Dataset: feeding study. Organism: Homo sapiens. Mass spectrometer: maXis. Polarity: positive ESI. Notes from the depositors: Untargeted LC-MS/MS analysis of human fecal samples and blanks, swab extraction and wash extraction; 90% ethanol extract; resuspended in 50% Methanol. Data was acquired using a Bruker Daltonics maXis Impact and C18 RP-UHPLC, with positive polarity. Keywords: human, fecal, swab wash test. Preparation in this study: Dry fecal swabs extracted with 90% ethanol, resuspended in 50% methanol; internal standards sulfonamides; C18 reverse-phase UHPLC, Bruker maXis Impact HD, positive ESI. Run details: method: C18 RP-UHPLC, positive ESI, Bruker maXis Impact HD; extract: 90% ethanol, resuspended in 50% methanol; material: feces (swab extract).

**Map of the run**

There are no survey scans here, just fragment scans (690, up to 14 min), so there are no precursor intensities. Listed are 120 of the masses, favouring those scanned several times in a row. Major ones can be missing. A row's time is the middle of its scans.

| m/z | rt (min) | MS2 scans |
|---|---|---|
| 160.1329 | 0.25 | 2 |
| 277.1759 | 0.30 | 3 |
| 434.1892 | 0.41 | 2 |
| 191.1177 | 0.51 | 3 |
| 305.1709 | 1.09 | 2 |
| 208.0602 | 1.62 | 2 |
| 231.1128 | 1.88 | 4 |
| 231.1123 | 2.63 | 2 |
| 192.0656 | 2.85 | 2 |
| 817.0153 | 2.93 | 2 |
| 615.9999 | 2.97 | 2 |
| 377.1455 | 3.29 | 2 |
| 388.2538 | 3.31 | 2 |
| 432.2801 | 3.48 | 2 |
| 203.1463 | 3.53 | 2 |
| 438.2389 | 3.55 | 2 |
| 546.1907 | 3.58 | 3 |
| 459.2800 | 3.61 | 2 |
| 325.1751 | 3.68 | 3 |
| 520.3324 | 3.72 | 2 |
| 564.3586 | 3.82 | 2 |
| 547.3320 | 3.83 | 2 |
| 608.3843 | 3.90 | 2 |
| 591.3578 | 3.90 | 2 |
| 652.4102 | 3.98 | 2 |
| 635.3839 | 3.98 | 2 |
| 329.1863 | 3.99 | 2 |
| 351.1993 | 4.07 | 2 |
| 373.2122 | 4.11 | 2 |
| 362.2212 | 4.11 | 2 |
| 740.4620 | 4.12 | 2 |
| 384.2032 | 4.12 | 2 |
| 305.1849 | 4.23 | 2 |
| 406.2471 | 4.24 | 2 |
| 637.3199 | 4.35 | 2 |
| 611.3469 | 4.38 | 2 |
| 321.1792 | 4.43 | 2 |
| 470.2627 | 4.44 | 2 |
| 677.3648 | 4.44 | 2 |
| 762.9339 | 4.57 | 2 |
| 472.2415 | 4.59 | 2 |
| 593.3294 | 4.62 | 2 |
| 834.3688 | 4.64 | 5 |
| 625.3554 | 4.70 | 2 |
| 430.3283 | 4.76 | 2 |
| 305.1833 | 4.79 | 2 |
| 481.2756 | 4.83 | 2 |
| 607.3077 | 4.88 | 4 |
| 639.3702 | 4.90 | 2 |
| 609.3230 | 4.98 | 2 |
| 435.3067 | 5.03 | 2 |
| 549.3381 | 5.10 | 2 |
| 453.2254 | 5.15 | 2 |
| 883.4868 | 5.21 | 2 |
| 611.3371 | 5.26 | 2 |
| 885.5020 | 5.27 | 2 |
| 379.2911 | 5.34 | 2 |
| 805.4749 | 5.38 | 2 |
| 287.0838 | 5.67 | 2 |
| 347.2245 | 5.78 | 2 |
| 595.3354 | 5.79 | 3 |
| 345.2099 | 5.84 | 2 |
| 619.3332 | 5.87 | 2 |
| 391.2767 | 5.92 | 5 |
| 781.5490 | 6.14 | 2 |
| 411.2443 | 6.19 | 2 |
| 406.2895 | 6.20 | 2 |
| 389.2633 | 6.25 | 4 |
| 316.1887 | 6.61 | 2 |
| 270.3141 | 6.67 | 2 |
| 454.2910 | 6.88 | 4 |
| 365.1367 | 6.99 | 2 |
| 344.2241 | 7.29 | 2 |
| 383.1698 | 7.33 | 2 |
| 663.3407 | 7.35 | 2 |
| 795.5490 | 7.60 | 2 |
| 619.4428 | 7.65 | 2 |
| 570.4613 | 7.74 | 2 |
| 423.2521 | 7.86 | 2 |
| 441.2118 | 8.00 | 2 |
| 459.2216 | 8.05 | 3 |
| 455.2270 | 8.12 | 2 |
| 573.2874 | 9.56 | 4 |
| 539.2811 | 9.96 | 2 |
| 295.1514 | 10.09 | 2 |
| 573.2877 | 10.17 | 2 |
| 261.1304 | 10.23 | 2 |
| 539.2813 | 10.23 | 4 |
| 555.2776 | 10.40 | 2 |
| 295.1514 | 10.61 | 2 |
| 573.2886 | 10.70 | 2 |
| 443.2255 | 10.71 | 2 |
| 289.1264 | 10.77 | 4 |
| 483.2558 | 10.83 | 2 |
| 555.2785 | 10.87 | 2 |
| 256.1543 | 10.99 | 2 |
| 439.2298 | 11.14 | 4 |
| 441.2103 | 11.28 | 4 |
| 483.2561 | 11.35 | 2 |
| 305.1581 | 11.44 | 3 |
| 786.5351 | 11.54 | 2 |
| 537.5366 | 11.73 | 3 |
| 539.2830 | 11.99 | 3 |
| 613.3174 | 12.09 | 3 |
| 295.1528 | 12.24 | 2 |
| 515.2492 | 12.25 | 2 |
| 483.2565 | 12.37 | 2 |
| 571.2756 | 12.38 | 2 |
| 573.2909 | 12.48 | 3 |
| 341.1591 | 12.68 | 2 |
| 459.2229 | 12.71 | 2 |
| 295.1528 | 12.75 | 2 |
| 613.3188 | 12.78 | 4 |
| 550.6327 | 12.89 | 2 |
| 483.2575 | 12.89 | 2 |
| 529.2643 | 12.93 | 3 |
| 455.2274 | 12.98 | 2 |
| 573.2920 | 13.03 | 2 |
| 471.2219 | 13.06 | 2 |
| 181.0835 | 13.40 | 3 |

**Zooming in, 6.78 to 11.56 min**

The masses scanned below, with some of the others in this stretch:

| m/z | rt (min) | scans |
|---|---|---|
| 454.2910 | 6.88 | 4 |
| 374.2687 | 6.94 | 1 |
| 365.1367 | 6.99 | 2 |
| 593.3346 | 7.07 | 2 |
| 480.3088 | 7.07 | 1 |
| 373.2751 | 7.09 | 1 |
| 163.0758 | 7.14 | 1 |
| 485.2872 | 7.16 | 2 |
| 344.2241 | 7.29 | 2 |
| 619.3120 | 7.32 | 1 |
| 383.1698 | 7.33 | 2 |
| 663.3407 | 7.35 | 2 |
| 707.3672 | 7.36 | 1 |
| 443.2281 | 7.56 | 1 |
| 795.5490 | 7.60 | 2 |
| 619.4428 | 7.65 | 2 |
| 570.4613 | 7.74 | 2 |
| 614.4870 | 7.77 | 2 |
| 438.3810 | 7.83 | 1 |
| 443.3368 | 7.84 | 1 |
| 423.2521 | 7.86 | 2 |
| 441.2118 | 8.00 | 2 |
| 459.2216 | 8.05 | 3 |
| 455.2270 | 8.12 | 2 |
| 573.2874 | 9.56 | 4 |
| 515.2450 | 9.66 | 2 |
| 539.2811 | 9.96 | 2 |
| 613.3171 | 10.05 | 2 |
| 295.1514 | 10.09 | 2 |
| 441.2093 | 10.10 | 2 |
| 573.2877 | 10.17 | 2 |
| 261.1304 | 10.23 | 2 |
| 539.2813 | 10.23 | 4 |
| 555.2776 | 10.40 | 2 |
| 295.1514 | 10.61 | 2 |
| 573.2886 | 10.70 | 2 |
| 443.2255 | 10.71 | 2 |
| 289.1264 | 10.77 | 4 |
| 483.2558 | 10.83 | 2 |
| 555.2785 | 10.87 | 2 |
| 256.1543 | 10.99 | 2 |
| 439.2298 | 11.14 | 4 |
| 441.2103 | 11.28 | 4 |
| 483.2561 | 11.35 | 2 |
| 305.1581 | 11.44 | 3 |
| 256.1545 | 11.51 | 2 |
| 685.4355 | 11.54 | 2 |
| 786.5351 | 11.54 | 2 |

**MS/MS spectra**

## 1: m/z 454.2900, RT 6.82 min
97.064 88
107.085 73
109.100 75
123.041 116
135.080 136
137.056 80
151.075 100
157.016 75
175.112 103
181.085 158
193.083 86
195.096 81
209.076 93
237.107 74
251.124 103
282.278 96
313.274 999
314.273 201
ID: Level 3: LPE 16:0 | C21H44NO7P | [M+H]+.
Annotated peaks:
  313.274 C19H37O3+
  175.112 C12H15O+
  151.075 C9H11O2+
  135.080 C9H11O+
  109.100 C8H13+
  107.085 C8H11+
  97.064 C6H9O+

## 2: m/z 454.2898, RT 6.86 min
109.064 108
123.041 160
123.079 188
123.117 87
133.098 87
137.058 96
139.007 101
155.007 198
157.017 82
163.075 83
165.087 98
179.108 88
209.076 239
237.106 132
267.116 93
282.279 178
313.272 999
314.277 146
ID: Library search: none. No confident formula. Low-mass fragments fit 123.117 C9H15+.

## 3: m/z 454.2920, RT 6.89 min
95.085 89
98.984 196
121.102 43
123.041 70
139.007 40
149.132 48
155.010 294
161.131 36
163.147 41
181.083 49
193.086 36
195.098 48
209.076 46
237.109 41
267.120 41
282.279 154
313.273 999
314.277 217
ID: Fragments are those of a lysophosphatidylethanolamine. Mass fits LPE 16:0, C21H44NO7P, as [M+H]+. The spectrum gives chain length, not branching or attachment site.
Annotated peaks:
  313.273 C19H37O3+
  282.279 C18H36NO+
  155.010 C3H8O5P+
  149.132 C11H17+
  121.102 C9H13+
  98.984 H4O4P+
  95.085 C7H11+

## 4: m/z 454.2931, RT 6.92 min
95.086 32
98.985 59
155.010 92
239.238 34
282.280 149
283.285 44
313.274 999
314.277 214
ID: LPE 16:0, C21H44NO7P, [M+H]+; lysophosphatidylethanolamine by its class-specific fragments. The spectrum gives chain length, not branching or attachment site.
Annotated peaks:
  313.274 C19H37O3+
  282.280 C18H36NO+
  155.010 C3H8O5P+
  98.985 H4O4P+

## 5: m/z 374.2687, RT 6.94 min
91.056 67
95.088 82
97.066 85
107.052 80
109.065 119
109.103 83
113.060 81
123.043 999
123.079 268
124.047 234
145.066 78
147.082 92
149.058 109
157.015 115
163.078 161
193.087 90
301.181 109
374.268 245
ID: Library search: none. No confident formula. Low-mass fragments fit 109.065 C7H9O+.

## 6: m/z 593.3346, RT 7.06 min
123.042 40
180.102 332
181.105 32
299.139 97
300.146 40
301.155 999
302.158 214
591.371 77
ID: C33H45N4O6+; most likely C33H44N4O6 as [M+H]+. No structure assigned. (p = 0.96). Likely class: Tetrapyrroles and derivatives.
Annotated peaks:
  301.155 C17H21N2O3+
  299.139 C17H19N2O3+
  180.102 C10H14NO2+

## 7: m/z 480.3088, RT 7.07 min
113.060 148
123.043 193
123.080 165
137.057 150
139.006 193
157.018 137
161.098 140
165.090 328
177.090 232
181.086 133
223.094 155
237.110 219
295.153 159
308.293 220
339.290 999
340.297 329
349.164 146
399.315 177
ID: Lipid: LPE 18:1 (C23H46NO7P, [M+H]+).
Annotated peaks:
  339.290 C21H39O3+
  308.293 C20H38NO+
  181.086 C10H13O3+
  165.090 C10H13O2+
  113.060 C6H9O2+

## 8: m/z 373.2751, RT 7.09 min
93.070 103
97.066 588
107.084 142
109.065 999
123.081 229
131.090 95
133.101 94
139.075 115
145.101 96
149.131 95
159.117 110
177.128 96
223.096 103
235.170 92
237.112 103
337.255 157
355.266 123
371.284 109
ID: Best ion formula, uncertain: C24H37O3+. Another ion of the same compound would help confirm this. (p = 0.54).
Annotated peaks:
  235.170 C15H23O2+
  159.117 C12H15+
  145.101 C11H13+
  139.075 C8H11O2+
  133.101 C10H13+
  109.065 C7H9O+
  97.066 C6H9O+
  93.070 C7H9+

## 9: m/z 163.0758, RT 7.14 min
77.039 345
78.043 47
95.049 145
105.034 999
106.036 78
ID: Best ion formula, uncertain: C10H11O2+. A better scan would help confirm this.

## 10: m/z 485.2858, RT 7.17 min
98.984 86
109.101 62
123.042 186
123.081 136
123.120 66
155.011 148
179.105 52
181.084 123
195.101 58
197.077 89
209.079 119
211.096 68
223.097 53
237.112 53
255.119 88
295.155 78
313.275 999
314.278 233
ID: Best ion formula, uncertain: C22H46O9P+.

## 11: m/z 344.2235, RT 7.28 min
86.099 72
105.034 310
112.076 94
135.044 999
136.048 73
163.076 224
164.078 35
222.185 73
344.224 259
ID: The ion is C21H30NO3+. (p = 1.00). Likely class: Benzodioxoles.
Annotated peaks:
  344.224 precursor
  222.185 C14H24NO+
  135.044 C8H7O2+
  112.076 C6H10NO+
  105.034 C7H5O+

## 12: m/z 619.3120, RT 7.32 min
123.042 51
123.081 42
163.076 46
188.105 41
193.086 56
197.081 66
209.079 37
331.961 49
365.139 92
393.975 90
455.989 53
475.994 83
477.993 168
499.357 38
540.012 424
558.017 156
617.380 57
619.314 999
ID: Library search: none. No confident formula.

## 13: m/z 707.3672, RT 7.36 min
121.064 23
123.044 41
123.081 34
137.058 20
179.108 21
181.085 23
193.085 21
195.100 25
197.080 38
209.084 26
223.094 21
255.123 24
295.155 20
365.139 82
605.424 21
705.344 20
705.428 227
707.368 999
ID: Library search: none. No confident formula.

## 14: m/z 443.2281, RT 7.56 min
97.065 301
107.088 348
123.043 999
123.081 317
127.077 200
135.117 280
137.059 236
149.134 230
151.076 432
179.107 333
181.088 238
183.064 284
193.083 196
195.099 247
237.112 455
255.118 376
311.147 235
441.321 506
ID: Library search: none. No confident formula. Low-mass fragments fit 151.076 C9H11O2+, 135.117 C10H15+, 97.065 C6H9O+.

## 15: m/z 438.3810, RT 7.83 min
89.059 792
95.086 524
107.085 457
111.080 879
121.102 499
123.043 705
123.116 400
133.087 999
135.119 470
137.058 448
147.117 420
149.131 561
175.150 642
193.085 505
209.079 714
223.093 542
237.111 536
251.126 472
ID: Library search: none. No confident formula. Low-mass fragments fit 123.116 C9H15+, 111.080 C7H11O+, 107.085 C8H11+, 95.086 C7H11+, 89.059 C4H9O2+.

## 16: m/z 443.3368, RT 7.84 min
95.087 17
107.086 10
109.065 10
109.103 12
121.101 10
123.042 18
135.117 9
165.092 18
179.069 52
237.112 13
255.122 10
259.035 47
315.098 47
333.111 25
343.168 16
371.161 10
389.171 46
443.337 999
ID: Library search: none. No confident formula. Low-mass fragments fit 135.117 C10H15+, 121.101 C9H13+, 109.065 C7H9O+.

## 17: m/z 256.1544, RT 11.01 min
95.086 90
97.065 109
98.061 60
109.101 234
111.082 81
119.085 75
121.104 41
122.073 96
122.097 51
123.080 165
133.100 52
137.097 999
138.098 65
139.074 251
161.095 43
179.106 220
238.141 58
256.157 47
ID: The ion is C13H22NO4+. (p = 0.97).
Annotated peaks:
  256.157 precursor
  179.106 C11H15O2+ loss of C2H7NO2
  139.074 C8H11O2+
  137.097 C9H13O+
  133.100 C10H13+
  122.097 C8H12N+
  119.085 C9H11+
  109.101 C8H13+
  98.061 C5H8NO+
  97.065 C6H9O+
  95.086 C7H11+

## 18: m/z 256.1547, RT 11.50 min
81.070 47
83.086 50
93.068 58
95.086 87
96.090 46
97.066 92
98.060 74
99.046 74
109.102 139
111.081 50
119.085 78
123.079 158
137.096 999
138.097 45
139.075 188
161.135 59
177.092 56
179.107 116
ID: Best ion formula, uncertain: C13H22NO4+. A better scan would help confirm this. (p = 0.87).
Annotated peaks:
  179.107 C11H15O2+ loss of C2H7NO2
  139.075 C8H11O2+
  137.096 C9H13O+
  119.085 C9H11+
  111.081 C7H11O+
  109.102 C8H13+
  98.060 C5H8NO+
  95.086 C7H11+
  83.086 C6H11+
  81.070 C6H9+

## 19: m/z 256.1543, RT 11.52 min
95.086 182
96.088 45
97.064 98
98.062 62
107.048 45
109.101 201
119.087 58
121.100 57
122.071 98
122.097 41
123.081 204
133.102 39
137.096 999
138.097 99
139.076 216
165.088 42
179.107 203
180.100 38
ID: The ion is C13H22NO4+. (p = 0.97).
Annotated peaks:
  179.107 C11H15O2+ loss of C2H7NO2
  139.076 C8H11O2+
  137.096 C9H13O+
  122.097 C8H12N+
  121.100 C9H13+
  109.101 C8H13+
  97.064 C6H9O+
  95.086 C7H11+

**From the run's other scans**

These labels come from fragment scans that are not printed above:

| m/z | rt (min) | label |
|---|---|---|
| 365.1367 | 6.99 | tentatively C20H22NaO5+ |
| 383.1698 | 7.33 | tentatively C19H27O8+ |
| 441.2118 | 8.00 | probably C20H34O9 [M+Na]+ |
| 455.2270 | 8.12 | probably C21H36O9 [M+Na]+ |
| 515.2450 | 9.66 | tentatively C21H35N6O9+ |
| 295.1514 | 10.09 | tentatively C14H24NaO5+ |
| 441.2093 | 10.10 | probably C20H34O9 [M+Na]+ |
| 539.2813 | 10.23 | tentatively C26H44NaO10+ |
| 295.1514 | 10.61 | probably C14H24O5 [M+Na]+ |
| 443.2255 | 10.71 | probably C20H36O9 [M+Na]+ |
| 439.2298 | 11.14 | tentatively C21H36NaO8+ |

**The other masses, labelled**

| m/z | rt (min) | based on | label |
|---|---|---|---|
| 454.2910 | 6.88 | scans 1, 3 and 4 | LPE 16:0, C21H44NO7P [M+H]+ |
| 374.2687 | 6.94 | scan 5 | unlabelled |
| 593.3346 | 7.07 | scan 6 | probably C33H44N4O6 [M+H]+ |
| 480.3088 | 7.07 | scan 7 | LPE 18:1, C23H46NO7P [M+H]+ |
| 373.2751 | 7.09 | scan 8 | tentatively C24H37O3+ |
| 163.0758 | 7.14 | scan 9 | tentatively C10H11O2+ |
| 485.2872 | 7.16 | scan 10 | tentatively C22H46O9P+ |
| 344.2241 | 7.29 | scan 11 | C21H30NO3+ |
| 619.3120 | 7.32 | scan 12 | unlabelled |
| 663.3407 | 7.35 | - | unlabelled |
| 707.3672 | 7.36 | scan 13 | unlabelled |
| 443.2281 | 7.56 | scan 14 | unlabelled |
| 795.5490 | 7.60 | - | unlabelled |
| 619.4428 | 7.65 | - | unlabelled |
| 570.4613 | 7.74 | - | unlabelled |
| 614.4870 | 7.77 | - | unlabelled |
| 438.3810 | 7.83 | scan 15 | unlabelled |
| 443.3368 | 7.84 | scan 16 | unlabelled |
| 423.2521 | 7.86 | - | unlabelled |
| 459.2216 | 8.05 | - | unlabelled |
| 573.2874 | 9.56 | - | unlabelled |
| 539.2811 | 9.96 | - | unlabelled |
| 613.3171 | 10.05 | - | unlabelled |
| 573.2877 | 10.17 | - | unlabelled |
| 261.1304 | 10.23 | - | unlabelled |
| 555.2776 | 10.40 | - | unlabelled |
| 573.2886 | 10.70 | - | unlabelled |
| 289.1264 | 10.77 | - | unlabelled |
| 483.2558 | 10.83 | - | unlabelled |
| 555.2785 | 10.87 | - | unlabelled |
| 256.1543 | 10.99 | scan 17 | C13H22NO4+ |
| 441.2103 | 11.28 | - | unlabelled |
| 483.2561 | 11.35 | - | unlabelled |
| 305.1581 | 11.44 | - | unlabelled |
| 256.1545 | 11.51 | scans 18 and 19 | tentatively C13H22NO4+ |
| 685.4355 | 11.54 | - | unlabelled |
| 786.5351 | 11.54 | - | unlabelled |